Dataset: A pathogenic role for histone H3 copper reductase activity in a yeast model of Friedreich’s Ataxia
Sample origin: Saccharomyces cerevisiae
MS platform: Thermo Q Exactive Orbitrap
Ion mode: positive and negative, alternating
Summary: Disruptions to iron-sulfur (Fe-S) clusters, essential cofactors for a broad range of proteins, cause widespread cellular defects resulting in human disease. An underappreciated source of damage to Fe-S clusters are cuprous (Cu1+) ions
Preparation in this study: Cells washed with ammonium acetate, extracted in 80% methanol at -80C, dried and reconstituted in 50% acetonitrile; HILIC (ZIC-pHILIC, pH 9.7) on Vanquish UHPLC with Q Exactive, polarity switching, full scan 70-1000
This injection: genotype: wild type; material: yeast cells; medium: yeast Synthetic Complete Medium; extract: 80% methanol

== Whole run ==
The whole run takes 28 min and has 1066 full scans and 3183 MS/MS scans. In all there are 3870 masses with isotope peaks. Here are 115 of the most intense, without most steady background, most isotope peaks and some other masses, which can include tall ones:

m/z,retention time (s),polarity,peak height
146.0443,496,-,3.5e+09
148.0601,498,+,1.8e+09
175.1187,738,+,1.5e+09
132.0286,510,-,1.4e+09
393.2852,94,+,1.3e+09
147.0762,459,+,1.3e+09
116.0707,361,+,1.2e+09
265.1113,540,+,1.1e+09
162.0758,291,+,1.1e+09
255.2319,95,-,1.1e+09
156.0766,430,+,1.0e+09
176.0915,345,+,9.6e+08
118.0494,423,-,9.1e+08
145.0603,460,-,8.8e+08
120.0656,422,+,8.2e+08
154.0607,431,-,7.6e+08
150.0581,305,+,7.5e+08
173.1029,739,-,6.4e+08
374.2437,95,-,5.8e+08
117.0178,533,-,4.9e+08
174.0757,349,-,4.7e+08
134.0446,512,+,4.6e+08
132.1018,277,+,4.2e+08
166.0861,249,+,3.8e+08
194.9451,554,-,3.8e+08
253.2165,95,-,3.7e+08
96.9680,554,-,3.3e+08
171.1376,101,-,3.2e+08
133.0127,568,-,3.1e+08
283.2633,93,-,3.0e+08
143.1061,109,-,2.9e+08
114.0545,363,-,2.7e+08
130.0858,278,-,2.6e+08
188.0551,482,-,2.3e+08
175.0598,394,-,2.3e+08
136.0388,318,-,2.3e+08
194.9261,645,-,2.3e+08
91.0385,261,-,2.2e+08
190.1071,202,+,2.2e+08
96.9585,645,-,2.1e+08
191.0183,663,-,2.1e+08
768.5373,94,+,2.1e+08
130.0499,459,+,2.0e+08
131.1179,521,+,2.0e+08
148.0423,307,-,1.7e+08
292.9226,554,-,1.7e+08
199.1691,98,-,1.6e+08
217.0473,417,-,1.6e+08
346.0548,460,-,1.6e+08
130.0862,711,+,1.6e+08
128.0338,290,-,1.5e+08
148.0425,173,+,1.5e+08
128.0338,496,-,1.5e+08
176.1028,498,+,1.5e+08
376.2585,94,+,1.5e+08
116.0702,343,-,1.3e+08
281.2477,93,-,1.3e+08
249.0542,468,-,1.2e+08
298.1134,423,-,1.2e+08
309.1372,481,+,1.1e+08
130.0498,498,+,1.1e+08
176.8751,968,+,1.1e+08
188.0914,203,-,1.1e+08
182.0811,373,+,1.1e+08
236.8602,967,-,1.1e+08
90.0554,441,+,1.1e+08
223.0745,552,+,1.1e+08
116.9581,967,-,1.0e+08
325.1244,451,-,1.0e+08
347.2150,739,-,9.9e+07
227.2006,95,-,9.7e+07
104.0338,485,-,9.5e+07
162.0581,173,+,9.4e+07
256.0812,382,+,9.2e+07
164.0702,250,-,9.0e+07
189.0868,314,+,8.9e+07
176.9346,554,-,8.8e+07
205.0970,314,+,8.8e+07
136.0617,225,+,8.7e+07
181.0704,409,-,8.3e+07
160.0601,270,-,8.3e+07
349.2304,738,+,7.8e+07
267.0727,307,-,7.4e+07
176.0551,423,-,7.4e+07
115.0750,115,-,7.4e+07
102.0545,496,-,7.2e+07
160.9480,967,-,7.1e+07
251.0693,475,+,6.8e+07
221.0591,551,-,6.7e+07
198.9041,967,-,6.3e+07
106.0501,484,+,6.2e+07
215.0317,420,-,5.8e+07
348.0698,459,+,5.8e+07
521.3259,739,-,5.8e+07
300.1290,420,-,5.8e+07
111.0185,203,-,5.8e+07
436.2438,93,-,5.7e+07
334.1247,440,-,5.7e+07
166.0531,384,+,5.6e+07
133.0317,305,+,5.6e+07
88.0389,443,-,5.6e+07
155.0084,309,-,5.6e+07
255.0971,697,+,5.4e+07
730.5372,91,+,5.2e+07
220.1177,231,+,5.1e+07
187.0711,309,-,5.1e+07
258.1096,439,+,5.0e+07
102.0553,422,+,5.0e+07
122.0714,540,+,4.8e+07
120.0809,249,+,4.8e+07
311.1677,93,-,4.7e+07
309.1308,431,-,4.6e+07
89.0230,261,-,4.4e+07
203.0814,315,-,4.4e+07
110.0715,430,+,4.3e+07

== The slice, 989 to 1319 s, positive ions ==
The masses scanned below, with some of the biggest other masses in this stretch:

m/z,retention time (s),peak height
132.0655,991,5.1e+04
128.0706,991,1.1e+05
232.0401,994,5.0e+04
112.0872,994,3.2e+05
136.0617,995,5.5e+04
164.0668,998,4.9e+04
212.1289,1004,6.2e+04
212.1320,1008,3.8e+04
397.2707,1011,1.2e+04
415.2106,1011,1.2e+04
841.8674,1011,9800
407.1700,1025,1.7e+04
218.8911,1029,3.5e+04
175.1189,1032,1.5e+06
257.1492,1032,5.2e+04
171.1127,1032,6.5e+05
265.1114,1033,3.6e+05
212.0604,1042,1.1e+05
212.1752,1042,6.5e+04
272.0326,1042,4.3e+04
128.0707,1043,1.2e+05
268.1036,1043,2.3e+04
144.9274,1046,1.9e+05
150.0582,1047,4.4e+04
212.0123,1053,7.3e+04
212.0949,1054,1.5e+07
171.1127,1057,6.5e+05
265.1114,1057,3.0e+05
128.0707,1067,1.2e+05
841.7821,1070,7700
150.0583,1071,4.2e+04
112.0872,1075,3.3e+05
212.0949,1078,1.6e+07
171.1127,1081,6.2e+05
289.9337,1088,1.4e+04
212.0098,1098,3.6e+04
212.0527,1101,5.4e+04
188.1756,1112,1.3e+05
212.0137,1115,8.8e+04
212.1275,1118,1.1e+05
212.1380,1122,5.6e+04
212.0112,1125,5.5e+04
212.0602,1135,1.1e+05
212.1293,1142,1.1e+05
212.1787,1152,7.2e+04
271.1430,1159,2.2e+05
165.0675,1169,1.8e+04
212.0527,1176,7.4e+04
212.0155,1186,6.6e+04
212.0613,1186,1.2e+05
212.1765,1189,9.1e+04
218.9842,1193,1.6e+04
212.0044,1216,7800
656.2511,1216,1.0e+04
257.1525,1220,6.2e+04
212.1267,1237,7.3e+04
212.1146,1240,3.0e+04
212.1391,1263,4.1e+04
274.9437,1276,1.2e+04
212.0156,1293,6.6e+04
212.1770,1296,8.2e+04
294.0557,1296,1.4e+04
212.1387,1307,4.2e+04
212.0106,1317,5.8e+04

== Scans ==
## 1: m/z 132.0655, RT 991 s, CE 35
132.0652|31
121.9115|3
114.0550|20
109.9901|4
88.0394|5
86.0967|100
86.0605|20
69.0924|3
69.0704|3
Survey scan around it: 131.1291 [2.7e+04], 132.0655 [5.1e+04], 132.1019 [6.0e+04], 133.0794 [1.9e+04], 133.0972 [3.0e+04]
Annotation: Likely formula C5H9NO3 ([M+H]+, ion C5H10NO3+). Some main peaks are unassigned, so the spectrum may be mixed. The spectrum may be mixed.

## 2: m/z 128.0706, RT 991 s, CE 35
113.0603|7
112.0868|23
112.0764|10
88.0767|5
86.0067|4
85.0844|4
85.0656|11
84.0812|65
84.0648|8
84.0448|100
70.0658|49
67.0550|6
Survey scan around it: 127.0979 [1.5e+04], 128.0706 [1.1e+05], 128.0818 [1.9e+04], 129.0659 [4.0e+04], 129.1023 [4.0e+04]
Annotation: Tentative composition C6H10NO2+. Confidence 0.78.
Assigned peaks:
- 67.0550: C5H7+
- 70.0658: C4H8N+
- 84.0448: C4H6NO+
- 84.0812: C5H10N+
- 85.0656: C5H9O+

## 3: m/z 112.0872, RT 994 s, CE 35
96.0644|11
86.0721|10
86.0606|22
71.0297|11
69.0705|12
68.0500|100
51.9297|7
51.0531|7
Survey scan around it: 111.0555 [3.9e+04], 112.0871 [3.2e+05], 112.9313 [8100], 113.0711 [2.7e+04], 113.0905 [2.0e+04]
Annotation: Likely formula C5H9N3 ([M+H]+, ion C5H10N3+). Confidence 0.80.
Assigned peaks:
- 68.0500: C4H6N+
- 86.0721: C3H8N3+
Ranked candidates for C5H9N3 [M+H]+:
- Histamine, NCCc1c[nH]cn1 (0.23)
- something else (0.77)

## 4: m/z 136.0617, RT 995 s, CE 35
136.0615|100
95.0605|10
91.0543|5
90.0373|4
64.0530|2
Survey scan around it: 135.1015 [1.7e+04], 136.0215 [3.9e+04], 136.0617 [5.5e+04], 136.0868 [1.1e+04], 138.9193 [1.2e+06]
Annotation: Tentative composition C5H6N5+. This scan alone may not settle the call. The spectrum may be mixed.

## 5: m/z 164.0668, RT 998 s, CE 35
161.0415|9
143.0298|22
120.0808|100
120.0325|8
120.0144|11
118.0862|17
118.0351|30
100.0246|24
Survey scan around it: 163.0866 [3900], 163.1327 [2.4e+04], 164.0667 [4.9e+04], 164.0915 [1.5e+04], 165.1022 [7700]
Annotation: No confident match or formula.

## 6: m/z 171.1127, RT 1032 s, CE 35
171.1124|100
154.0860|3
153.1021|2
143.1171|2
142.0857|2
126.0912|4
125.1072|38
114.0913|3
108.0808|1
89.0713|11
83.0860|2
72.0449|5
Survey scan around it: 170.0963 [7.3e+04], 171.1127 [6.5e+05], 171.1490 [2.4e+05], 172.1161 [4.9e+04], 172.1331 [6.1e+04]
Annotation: Composition C8H15N2O2+; not identified further. Confidence 0.99.
Assigned peaks:
- 72.0449: C3H6NO+
- 83.0860: C6H11+
- 89.0713: C3H9N2O+
- 114.0913: C6H12NO+
- 125.1072: C7H13N2+
- 126.0912: C7H12NO+
- 142.0857: C7H12NO2+
- 143.1171: C7H15N2O+
- 153.1021: C8H13N2O+
- 154.0860: C8H12NO2+
- 171.1124: C8H15N2O2+ (precursor)

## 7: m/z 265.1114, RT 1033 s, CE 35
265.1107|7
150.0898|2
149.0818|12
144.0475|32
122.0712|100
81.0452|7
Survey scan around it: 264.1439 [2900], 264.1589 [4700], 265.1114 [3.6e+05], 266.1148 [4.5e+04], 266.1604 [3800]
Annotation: Composition C12H17N4OS+; not identified further. Confidence 1.00. Class: Diazines.
Assigned peaks:
- 81.0452: C4H5N2+
- 122.0712: C6H8N3+
- 144.0475: C6H10NOS+
- 149.0818: C7H9N4+
- 265.1107: C12H17N4OS+ (precursor)

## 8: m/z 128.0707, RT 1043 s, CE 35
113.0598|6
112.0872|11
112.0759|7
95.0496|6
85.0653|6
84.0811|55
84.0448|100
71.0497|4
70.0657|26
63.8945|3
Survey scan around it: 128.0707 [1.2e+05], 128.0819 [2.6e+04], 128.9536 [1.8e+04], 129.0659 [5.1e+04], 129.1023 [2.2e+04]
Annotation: Composition C6H10NO2+; not identified further. Confidence 0.99.
Assigned peaks:
- 70.0657: C4H8N+
- 84.0448: C4H6NO+
- 84.0811: C5H10N+
- 85.0653: C5H9O+

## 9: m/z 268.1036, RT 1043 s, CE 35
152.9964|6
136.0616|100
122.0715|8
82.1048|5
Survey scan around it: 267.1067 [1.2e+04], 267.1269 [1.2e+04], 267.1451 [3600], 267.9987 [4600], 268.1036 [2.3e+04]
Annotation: Composition C10H14N5O4+; not identified further. Confidence 0.99.
Assigned peaks:
- 122.0715: C6H8N3+
- 136.0616: C5H6N5+
Ranked candidates for C10H13N5O4 [M+H]+:
- Adenosine, Nc1ncnc2c1ncn2C1OC(CO)C(O)C1O (0.27)
- 2-(hydroxymethyl)-5-(2-imino-1H-purin-9-yl)oxolane-3,4-diol, N=c1nc2c(c[nH]1)ncn2C1OC(CO)C(O)C1O (0.04)
- something else (0.69)

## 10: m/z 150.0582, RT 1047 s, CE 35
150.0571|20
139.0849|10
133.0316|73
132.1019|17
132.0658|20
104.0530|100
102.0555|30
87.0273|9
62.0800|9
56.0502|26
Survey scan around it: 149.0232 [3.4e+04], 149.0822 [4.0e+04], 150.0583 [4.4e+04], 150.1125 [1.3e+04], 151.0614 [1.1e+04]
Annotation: [M+H]+ of Methionine (C5H11NO2S); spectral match. CSCCC(N)C(=O)O. Class: Organic acids and derivatives > Carboxylic acids and derivatives.
Assigned peaks:
- 56.0502: C3H6N+
- 87.0273: C4H7S+
- 102.0555: C4H8NO2+
- 104.0530: C4H10NS+
- 133.0316: C5H9O2S+
- 150.0571: C5H12NO2S+ (precursor)

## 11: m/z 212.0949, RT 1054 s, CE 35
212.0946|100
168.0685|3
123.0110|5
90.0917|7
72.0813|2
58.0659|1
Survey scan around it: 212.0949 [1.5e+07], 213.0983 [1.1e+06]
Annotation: Composition C7H18NO4S+; not identified further. Confidence 1.00. Class: Organic sulfonic acids and derivatives.
Assigned peaks:
- 58.0659: C3H8N+
- 72.0813: C4H10N+
- 90.0917: C4H12NO+
- 123.0110: C3H7O3S+
- 168.0685: C5H14NO3S+
- 212.0946: C7H18NO4S+ (precursor)

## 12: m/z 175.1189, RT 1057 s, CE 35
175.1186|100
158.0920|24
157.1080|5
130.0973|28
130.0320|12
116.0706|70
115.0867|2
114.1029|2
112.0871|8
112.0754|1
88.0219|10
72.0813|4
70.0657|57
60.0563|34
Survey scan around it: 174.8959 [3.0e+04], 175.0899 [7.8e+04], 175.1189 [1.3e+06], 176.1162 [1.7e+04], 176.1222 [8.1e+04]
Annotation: Neutral formula C6H14N4O2 ([M+H]+); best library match Arginine, SMILES N=C(N)NCCCC(N)C(=O)O. Belongs to Carboxylic acids and derivatives.
Assigned peaks:
- 70.0657: C4H8N+
- 72.0813: C4H10N+
- 112.0871: C5H10N3+
- 114.1029: C5H12N3+
- 115.0867: C5H11N2O+
- 116.0706: C5H10NO2+
- 130.0973: C5H12N3O+
- 157.1080: C6H13N4O+
- 158.0920: C6H12N3O2+
- 175.1186: C6H15N4O2+ (precursor)

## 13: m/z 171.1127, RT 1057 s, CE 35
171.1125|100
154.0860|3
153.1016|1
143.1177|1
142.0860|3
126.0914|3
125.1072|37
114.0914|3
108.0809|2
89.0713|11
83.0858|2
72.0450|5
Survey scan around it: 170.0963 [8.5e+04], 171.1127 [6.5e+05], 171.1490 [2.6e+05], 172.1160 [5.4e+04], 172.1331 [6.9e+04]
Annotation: Composition C8H15N2O2+; not identified further. Confidence 0.99.
Assigned peaks:
- 72.0450: C3H6NO+
- 83.0858: C6H11+
- 89.0713: C3H9N2O+
- 108.0809: C7H10N+
- 114.0914: C6H12NO+
- 125.1072: C7H13N2+
- 126.0914: C7H12NO+
- 142.0860: C7H12NO2+
- 154.0860: C8H12NO2+
- 171.1125: C8H15N2O2+ (precursor)

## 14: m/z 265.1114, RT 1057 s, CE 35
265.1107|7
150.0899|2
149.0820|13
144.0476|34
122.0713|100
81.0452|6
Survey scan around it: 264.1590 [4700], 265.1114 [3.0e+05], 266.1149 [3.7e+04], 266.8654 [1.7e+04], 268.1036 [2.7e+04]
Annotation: Composition C12H17N4OS+; not identified further. Confidence 1.00. Class: Diazines.
Assigned peaks:
- 81.0452: C4H5N2+
- 122.0713: C6H8N3+
- 144.0476: C6H10NOS+
- 149.0820: C7H9N4+
- 265.1107: C12H17N4OS+ (precursor)

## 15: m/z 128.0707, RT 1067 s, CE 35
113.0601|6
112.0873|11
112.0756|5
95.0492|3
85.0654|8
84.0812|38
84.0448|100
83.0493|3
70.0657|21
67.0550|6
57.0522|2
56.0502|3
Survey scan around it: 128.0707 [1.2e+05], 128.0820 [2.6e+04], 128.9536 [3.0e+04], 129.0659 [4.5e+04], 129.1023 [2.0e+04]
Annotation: Composition C6H10NO2+; not identified further. Confidence 0.99.
Assigned peaks:
- 67.0550: C5H7+
- 70.0657: C4H8N+
- 84.0448: C4H6NO+
- 84.0812: C5H10N+
- 85.0654: C5H9O+

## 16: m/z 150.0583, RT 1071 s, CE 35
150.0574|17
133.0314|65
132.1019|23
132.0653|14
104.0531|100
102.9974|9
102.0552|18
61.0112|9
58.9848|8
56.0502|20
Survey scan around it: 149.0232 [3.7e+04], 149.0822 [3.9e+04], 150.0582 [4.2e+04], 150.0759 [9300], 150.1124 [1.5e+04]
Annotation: C5H11NO2S, seen as [M+H]+. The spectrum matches Methionine, S(C)CCC(N)C(=O)O (MSI level 2). Belongs to Organic acids and derivatives > Carboxylic acids and derivatives.
Assigned peaks:
- 56.0502: C3H6N+
- 61.0112: C2H5S+
- 102.0552: C4H8NO2+
- 104.0531: C4H10NS+
- 133.0314: C5H9O2S+
- 150.0574: C5H12NO2S+ (precursor)

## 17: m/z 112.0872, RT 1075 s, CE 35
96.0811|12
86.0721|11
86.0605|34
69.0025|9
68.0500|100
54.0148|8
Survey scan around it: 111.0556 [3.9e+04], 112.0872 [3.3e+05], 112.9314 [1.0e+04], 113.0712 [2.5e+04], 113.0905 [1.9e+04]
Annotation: Likely formula C5H9N3 ([M+H]+, ion C5H10N3+). Confidence 0.83.
Assigned peaks:
- 68.0500: C4H6N+
- 86.0721: C3H8N3+
Ranked candidates for C5H9N3 [M+H]+:
- Histamine, NCCc1c[nH]cn1 (0.24)
- something else (0.76)

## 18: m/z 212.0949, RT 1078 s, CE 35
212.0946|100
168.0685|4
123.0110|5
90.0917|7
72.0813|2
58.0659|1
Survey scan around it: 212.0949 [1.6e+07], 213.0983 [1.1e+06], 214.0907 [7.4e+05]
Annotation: Composition C7H18NO4S+; not identified further. Confidence 1.00. Class: Organic sulfonic acids and derivatives.
Assigned peaks:
- 58.0659: C3H8N+
- 72.0813: C4H10N+
- 90.0917: C4H12NO+
- 123.0110: C3H7O3S+
- 168.0685: C5H14NO3S+
- 212.0946: C7H18NO4S+ (precursor)

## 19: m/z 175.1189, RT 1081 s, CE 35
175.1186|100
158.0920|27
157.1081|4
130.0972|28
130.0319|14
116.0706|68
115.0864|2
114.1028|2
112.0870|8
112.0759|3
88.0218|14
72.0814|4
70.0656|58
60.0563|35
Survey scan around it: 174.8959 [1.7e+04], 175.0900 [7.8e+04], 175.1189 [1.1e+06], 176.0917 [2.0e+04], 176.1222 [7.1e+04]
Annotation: Putatively Arginine (C6H14N4O2, [M+H]+): N=C(N)NCCCC(N)C(=O)O. (Carboxylic acids and derivatives).
Assigned peaks:
- 70.0656: C4H8N+
- 72.0814: C4H10N+
- 112.0870: C5H10N3+
- 114.1028: C5H12N3+
- 115.0864: C5H11N2O+
- 116.0706: C5H10NO2+
- 130.0972: C5H12N3O+
- 157.1081: C6H13N4O+
- 158.0920: C6H12N3O2+
- 175.1186: C6H15N4O2+ (precursor)

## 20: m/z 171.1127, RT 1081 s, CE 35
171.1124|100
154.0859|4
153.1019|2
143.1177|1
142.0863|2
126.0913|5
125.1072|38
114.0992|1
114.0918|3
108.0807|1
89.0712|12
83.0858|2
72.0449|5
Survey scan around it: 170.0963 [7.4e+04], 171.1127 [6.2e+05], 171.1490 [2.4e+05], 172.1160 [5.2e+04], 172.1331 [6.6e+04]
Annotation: Composition C8H15N2O2+; not identified further. Confidence 0.99.
Assigned peaks:
- 72.0449: C3H6NO+
- 83.0858: C6H11+
- 89.0712: C3H9N2O+
- 114.0918: C6H12NO+
- 125.1072: C7H13N2+
- 126.0913: C7H12NO+
- 142.0863: C7H12NO2+
- 153.1019: C8H13N2O+
- 154.0859: C8H12NO2+
- 171.1124: C8H15N2O2+ (precursor)

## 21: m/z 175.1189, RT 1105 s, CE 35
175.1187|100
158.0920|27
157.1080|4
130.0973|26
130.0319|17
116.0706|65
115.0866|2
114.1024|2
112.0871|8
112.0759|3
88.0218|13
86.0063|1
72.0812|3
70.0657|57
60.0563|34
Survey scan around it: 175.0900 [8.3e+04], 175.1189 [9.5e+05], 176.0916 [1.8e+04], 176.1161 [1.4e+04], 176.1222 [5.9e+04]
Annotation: [M+H]+, C6H14N4O2, NC(CCCNC(=N)N)C(=O)O, Arginine [level 2]. Class: Organic acids and derivatives > Carboxylic acids and derivatives.
Assigned peaks:
- 70.0657: C4H8N+
- 72.0812: C4H10N+
- 112.0871: C5H10N3+
- 114.1024: C5H12N3+
- 115.0866: C5H11N2O+
- 116.0706: C5H10NO2+
- 130.0973: C5H12N3O+
- 157.1080: C6H13N4O+
- 158.0920: C6H12N3O2+
- 175.1187: C6H15N4O2+ (precursor)

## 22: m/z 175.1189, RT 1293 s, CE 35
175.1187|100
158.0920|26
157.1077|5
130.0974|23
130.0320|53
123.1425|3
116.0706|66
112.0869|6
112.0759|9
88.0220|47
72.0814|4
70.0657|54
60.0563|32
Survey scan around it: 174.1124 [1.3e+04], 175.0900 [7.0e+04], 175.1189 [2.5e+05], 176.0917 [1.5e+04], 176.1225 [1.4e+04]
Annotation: Tentatively Arginine, NC(N)=NCCCC(N)C(=O)O or a related isomer (C6H14N4O2, [M+H]+). Confidence 0.52. Class: Carboxylic acids and derivatives.
Assigned peaks:
- 70.0657: C4H8N+
- 72.0814: C4H10N+
- 112.0869: C5H10N3+
- 116.0706: C5H10NO2+
- 130.0974: C5H12N3O+
- 157.1077: C6H13N4O+
- 158.0920: C6H12N3O2+
- 175.1187: C6H15N4O2+ (precursor)
Ranked candidates for C6H14N4O2 [M+H]+:
- Arginine, NC(N)=NCCCC(N)C(=O)O (0.37)
- something else (0.63)

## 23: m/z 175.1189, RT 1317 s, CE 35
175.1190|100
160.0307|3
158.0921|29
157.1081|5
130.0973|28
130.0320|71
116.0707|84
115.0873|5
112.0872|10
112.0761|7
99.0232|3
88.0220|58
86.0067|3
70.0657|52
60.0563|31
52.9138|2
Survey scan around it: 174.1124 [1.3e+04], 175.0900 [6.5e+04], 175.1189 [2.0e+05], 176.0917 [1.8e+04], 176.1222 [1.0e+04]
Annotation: Likely Arginine, NC(N)=NCCCC(N)C(=O)O or a close isomer (C6H14N4O2, [M+H]+). Confidence 0.80. Class: Carboxylic acids and derivatives.
Assigned peaks:
- 70.0657: C4H8N+
- 112.0872: C5H10N3+
- 115.0873: C5H11N2O+
- 116.0707: C5H10NO2+
- 130.0973: C5H12N3O+
- 157.1081: C6H13N4O+
- 158.0921: C6H12N3O2+
- 175.1190: C6H15N4O2+ (precursor)
Ranked candidates for C6H14N4O2 [M+H]+:
- Arginine, NC(N)=NCCCC(N)C(=O)O (0.44)
- something else (0.56)

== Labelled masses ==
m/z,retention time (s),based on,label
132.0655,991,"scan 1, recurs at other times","probably C5H9NO3 [M+H]+ (the spectrum may be mixed) (perhaps background, or a peak's tail)"
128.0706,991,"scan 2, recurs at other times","tentatively C6H10NO2+ (perhaps background, or a peak's tail)"
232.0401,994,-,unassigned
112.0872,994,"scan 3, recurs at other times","probably C5H9N3 [M+H]+ (perhaps background, or a peak's tail)"
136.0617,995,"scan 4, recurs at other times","tentatively C5H6N5+ (the spectrum may be mixed) (perhaps background, or a peak's tail)"
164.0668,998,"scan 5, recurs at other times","unassigned (perhaps background, or a peak's tail)"
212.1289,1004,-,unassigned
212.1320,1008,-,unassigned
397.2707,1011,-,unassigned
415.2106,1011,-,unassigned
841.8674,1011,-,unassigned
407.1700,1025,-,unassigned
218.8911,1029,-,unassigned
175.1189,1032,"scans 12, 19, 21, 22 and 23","putatively Arginine, C6H14N4O2 [M+H]+"
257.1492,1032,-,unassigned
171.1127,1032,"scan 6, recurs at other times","C8H15N2O2+ (perhaps background, or a peak's tail)"
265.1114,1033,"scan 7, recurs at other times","C12H17N4OS+ (perhaps background, or a peak's tail)"
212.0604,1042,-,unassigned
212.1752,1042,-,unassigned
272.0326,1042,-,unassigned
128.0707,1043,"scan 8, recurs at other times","C6H10NO2+ (perhaps background, or a peak's tail)"
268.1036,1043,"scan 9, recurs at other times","C10H14N5O4+ (perhaps background, or a peak's tail)"
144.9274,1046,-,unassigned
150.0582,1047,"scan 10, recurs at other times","putatively Methionine, C5H11NO2S [M+H]+ (perhaps background, or a peak's tail)"
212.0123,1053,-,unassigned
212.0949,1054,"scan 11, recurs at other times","C7H18NO4S+ (perhaps background, or a peak's tail)"
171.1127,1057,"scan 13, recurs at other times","C8H15N2O2+ (perhaps background, or a peak's tail)"
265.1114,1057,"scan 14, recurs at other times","C12H17N4OS+ (perhaps background, or a peak's tail)"
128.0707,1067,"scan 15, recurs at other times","C6H10NO2+ (perhaps background, or a peak's tail)"
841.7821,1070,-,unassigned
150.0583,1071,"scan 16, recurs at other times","putatively Methionine, C5H11NO2S [M+H]+ (perhaps background, or a peak's tail)"
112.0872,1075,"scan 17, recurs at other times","probably C5H9N3 [M+H]+ (perhaps background, or a peak's tail)"
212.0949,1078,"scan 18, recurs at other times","C7H18NO4S+ (perhaps background, or a peak's tail)"
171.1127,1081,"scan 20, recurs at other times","C8H15N2O2+ (perhaps background, or a peak's tail)"
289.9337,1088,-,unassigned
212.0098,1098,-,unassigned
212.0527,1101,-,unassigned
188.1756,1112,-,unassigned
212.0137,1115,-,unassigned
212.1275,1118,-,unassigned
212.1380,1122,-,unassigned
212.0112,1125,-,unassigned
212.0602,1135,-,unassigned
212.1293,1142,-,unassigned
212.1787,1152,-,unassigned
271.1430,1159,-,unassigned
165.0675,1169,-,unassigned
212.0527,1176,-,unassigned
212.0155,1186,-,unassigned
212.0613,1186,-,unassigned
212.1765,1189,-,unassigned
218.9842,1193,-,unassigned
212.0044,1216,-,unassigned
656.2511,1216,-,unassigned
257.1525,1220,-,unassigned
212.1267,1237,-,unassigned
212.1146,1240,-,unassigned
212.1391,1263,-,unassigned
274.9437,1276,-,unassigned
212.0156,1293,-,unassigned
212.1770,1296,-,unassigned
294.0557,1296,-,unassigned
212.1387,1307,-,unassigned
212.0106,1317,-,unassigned